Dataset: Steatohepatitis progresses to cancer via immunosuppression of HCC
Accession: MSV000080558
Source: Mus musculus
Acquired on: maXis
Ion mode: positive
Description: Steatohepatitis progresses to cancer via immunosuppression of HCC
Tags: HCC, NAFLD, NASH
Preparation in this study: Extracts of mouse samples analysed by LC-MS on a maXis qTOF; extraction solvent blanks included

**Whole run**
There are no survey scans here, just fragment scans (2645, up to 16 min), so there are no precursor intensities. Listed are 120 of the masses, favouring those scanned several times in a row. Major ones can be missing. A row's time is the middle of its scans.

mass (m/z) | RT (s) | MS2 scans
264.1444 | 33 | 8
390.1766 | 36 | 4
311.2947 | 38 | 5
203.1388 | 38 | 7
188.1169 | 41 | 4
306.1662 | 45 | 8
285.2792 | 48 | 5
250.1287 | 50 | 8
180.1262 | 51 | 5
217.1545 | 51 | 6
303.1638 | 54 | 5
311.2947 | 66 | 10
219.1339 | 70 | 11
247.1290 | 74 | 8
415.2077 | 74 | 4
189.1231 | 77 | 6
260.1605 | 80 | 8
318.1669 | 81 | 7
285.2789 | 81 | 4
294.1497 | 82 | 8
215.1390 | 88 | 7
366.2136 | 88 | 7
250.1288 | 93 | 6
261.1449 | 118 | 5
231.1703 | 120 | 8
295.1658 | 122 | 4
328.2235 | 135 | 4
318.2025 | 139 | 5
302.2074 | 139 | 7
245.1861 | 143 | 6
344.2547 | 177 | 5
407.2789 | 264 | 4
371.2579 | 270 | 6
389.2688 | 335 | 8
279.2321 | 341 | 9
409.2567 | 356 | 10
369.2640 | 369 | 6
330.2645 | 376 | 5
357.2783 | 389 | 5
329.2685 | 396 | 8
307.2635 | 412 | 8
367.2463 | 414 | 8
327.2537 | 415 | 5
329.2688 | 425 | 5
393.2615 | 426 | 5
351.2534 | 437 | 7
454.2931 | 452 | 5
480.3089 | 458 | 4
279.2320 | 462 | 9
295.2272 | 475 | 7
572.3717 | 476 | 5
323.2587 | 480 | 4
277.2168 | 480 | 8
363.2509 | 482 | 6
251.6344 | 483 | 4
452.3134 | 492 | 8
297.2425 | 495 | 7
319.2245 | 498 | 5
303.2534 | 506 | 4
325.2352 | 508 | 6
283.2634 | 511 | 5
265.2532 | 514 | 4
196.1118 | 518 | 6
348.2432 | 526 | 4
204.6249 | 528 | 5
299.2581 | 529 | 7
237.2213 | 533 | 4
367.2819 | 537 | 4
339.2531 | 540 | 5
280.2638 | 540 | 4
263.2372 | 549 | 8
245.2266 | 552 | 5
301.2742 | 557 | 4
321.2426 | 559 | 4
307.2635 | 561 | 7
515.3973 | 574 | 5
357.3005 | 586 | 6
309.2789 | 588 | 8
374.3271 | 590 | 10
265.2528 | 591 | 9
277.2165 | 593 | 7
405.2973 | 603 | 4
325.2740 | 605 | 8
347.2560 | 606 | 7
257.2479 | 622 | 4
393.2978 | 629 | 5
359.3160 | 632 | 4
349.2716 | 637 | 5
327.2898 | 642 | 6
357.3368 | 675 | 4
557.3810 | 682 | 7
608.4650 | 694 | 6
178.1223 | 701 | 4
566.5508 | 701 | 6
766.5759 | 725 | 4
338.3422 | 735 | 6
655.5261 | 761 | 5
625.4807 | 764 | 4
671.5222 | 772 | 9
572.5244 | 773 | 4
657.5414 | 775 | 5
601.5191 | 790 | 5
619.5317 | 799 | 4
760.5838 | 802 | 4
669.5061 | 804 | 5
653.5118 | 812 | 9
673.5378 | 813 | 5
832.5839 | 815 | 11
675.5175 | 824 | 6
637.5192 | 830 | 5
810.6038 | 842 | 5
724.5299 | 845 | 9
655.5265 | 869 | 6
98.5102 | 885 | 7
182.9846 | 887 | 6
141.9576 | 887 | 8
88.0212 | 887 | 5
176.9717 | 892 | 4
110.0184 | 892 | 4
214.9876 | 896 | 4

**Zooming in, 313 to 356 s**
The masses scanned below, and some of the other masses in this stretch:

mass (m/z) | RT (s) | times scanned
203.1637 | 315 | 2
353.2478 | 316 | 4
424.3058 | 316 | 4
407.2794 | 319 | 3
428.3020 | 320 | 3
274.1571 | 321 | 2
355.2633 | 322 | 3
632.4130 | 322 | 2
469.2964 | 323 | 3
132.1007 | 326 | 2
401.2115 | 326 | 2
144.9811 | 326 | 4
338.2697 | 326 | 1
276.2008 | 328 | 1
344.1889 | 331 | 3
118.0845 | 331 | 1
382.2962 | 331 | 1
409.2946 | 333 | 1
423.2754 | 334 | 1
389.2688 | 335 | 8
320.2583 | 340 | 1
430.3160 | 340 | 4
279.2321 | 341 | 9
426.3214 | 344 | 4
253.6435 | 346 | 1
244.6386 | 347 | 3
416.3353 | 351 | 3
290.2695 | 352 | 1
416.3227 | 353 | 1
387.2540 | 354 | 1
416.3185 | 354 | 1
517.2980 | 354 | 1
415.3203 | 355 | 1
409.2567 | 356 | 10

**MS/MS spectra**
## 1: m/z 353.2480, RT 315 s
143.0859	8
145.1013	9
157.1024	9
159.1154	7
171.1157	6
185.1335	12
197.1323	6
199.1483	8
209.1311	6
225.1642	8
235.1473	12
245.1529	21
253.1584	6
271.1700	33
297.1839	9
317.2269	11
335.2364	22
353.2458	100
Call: Ion formula C24H33O2+; adduct and structure open. Class: Steroids and steroid derivatives.
Assigned peaks:
  143.0859 = C11H11+
  145.1013 = C11H13+
  159.1154 = C12H15+
  171.1157 = C13H15+
  197.1323 = C15H17+
  199.1483 = C15H19+
  209.1311 = C16H17+
  235.1473 = C18H19+
  245.1529 = C16H21O2+
  253.1584 = C18H21O+
  297.1839 = C20H25O2+
  335.2364 = C24H31O+
  353.2458 = C24H33O2+ (precursor)

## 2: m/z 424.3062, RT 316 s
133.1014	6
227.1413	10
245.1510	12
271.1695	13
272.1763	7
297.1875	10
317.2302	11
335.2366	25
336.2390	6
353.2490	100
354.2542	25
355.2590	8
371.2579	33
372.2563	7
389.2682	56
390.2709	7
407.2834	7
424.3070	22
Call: Ion formula C24H42NO5+; adduct and structure open.

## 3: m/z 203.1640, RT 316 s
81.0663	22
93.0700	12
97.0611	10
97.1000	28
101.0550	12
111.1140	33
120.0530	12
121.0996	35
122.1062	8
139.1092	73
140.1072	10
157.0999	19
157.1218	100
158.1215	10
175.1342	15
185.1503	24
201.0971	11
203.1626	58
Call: Ion C11H23O3+, likely [M+H]+ of C11H22O3; structure open.

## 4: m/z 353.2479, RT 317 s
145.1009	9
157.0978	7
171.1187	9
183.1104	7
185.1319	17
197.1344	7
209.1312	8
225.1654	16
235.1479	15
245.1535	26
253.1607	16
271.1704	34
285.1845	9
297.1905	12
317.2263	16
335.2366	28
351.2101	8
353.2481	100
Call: Best ion formula, uncertain: C24H33O2+. This scan alone may not settle the call.

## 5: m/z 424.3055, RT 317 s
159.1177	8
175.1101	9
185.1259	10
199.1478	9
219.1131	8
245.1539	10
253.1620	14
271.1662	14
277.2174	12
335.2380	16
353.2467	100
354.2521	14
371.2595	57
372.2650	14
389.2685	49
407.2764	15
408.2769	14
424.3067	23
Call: Ion formula C24H42NO5+; adduct and structure open.

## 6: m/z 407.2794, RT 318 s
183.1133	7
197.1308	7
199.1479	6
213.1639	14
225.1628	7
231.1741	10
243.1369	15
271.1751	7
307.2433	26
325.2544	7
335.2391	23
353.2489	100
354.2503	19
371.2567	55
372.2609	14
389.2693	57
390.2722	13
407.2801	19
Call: Ion formula C24H39O5+; adduct and structure open. This scan alone may not settle the call.

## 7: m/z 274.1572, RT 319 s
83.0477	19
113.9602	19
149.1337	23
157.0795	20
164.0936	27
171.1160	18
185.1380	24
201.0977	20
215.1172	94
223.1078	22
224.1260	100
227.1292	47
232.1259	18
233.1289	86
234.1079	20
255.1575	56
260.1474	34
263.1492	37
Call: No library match. No formula scored well. Low-mass fragments fit 171.1160 C13H15+.

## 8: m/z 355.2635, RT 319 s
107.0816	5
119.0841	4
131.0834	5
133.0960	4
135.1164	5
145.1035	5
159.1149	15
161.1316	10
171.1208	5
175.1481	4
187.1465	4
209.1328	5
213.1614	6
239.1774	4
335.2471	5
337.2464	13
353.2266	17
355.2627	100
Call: Ion formula C24H35O2+; adduct and structure open.

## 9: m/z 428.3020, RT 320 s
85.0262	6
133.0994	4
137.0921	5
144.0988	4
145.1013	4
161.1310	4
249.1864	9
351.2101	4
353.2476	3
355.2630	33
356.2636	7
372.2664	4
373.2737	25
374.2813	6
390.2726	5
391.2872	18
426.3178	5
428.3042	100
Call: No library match. No formula scored well. Low-mass fragments fit 161.1310 C12H17+, 145.1013 C11H13+.

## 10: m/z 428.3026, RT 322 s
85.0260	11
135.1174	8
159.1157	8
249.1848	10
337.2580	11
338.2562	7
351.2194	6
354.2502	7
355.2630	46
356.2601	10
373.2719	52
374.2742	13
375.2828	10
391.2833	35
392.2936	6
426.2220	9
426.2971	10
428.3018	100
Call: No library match. No formula scored well. Low-mass fragments fit 159.1157 C12H15+.

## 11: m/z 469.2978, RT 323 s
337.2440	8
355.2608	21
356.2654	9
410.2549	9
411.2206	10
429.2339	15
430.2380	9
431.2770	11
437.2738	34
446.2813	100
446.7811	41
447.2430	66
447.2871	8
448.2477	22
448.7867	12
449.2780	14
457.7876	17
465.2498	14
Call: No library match. No formula scored well.

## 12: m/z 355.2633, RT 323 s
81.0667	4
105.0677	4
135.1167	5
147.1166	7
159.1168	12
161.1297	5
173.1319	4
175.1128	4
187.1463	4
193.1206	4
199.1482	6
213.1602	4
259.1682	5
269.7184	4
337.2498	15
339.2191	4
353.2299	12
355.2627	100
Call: Ion formula C24H35O2+; adduct and structure open.

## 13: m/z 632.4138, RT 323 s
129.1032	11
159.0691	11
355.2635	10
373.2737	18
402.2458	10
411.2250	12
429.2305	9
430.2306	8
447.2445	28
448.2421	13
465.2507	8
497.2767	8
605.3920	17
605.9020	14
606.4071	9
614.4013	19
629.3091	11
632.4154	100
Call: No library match. No formula scored well. Neutral losses: H2O to 614.4013.

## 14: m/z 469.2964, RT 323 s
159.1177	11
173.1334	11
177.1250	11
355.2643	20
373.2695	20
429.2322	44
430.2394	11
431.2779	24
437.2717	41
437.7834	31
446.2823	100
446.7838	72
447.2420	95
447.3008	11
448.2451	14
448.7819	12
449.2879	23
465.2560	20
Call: Best ion formula, uncertain: C29H41O5+. May be an in-source fragment. Some main peaks are unassigned, so the spectrum may be mixed.

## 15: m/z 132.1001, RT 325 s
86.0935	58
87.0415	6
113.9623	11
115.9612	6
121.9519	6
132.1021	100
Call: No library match. No formula scored well. Neutral losses: C2H7N to 87.0415, CH2O2 to 86.0935.

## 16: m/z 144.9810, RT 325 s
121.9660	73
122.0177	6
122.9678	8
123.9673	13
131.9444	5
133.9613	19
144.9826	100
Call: Likely inorganic or metal-containing ion.

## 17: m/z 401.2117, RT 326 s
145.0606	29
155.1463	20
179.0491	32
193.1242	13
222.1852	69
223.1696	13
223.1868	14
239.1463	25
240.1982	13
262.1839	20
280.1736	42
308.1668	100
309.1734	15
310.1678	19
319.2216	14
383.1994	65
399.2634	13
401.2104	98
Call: Ion C19H33N2O5S+, likely [M+H]+ of C19H32N2O5S; structure open.
Assigned peaks:
  145.0606 = C5H9N2O3+
  179.0491 = C13H7O+
  193.1242 = C9H21O2S+
  222.1852 = C14H24NO+
  239.1463 = C14H23OS+
  308.1668 = C17H26NO2S+
  309.1734 = C14H29O5S+
  310.1678 = C13H28NO5S+
  319.2216 = C15H31N2O5+
  383.1994 = C19H31N2O4S+
  401.2104 = C19H33N2O5S+ (precursor)

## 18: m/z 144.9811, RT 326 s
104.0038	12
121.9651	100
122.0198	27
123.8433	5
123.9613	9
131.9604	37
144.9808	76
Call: Likely inorganic or metal-containing ion. This scan alone may not settle the call.

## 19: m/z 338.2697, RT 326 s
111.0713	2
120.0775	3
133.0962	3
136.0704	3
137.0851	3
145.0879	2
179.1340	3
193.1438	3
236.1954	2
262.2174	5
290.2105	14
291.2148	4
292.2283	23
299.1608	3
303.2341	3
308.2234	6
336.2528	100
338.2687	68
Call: Best ion formula, uncertain: C20H36NO3+.

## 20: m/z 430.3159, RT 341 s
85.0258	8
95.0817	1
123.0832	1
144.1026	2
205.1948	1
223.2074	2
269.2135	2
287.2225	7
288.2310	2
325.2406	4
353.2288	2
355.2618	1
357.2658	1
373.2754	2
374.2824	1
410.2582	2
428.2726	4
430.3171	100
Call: Ion formula C23H44NO6+; adduct and structure open. This scan alone may not settle the call.

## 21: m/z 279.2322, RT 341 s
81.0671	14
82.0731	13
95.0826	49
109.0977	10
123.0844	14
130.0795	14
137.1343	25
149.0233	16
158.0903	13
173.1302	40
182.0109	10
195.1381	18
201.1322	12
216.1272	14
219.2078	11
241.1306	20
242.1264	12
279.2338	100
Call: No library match. No formula scored well.

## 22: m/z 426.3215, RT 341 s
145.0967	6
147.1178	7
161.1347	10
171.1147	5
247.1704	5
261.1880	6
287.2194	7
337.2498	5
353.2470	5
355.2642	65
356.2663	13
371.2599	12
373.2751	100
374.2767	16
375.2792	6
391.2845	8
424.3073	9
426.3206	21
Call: Ion formula C24H44NO5+; adduct and structure open. This scan alone may not settle the call.

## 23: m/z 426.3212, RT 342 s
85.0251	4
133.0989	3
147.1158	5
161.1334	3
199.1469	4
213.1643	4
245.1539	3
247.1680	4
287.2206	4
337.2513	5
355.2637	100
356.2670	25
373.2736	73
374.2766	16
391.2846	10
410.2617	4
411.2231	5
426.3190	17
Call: Ion formula C24H44NO5+; adduct and structure open. This scan alone may not settle the call.

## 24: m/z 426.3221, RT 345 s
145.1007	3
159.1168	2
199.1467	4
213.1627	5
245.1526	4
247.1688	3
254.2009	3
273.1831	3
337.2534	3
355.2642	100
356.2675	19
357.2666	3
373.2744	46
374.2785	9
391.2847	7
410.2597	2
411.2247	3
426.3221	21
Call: Ion formula C24H44NO5+; adduct and structure open. This scan alone may not settle the call.

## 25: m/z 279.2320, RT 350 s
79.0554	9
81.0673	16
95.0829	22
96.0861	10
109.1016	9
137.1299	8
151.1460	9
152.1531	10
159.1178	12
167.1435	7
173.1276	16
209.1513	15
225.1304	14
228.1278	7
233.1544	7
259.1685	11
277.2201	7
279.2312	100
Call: Ion formula C18H31O2+; adduct and structure open. Some main peaks are unassigned, so the spectrum may be mixed.

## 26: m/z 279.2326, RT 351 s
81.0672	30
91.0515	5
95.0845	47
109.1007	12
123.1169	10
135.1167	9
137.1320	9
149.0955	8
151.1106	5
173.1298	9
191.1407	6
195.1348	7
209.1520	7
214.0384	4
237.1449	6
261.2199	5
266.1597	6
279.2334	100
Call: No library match. No formula scored well. Neutral losses: H2O to 261.2199. Low-mass fragments fit 137.1320 C10H17+, 135.1167 C10H15+, 123.1169 C9H15+, 109.1007 C8H13+, 95.0845 C7H11+.

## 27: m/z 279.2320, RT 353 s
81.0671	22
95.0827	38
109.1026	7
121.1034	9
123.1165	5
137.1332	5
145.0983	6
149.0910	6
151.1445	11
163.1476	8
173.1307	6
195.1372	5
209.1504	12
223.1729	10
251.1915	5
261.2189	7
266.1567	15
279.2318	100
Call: Ion formula C18H31O2+; adduct and structure open. Some main peaks are unassigned, so the spectrum may be mixed.

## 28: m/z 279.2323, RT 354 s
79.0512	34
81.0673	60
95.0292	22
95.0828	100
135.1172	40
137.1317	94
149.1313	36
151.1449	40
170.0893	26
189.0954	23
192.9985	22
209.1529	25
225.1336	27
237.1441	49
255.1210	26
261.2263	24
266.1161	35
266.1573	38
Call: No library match. No formula scored well. Low-mass fragments fit 149.1313 C11H17+, 137.1317 C10H17+.

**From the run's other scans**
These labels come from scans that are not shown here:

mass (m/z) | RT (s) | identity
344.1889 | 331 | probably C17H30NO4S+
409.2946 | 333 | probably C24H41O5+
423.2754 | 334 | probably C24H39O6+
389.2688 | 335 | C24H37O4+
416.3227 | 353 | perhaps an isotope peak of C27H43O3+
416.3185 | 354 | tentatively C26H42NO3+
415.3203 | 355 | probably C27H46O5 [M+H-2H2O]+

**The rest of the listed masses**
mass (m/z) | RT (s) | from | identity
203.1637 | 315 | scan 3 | probably C11H22O3 [M+H]+
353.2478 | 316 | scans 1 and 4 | C24H33O2+
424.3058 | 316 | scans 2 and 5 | probably C24H42NO5+
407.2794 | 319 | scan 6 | probably C24H39O5+
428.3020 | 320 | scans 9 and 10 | unassigned
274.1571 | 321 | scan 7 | unassigned
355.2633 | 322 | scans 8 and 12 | probably C24H35O2+
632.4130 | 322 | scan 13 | unassigned
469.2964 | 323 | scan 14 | tentatively C29H41O5+ (the spectrum may be mixed)
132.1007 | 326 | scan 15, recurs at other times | unassigned (perhaps background, or a peak's tail)
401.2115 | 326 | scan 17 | probably C19H32N2O5S [M+H]+
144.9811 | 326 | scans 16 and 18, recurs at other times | probably an inorganic or metal-containing ion (perhaps background, or a peak's tail)
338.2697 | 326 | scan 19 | tentatively C20H36NO3+
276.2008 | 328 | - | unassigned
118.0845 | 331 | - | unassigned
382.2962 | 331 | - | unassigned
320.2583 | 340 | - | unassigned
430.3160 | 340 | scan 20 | probably C23H44NO6+
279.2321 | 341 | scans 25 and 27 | probably C18H31O2+ (the spectrum may be mixed)
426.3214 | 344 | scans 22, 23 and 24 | probably C24H44NO5+
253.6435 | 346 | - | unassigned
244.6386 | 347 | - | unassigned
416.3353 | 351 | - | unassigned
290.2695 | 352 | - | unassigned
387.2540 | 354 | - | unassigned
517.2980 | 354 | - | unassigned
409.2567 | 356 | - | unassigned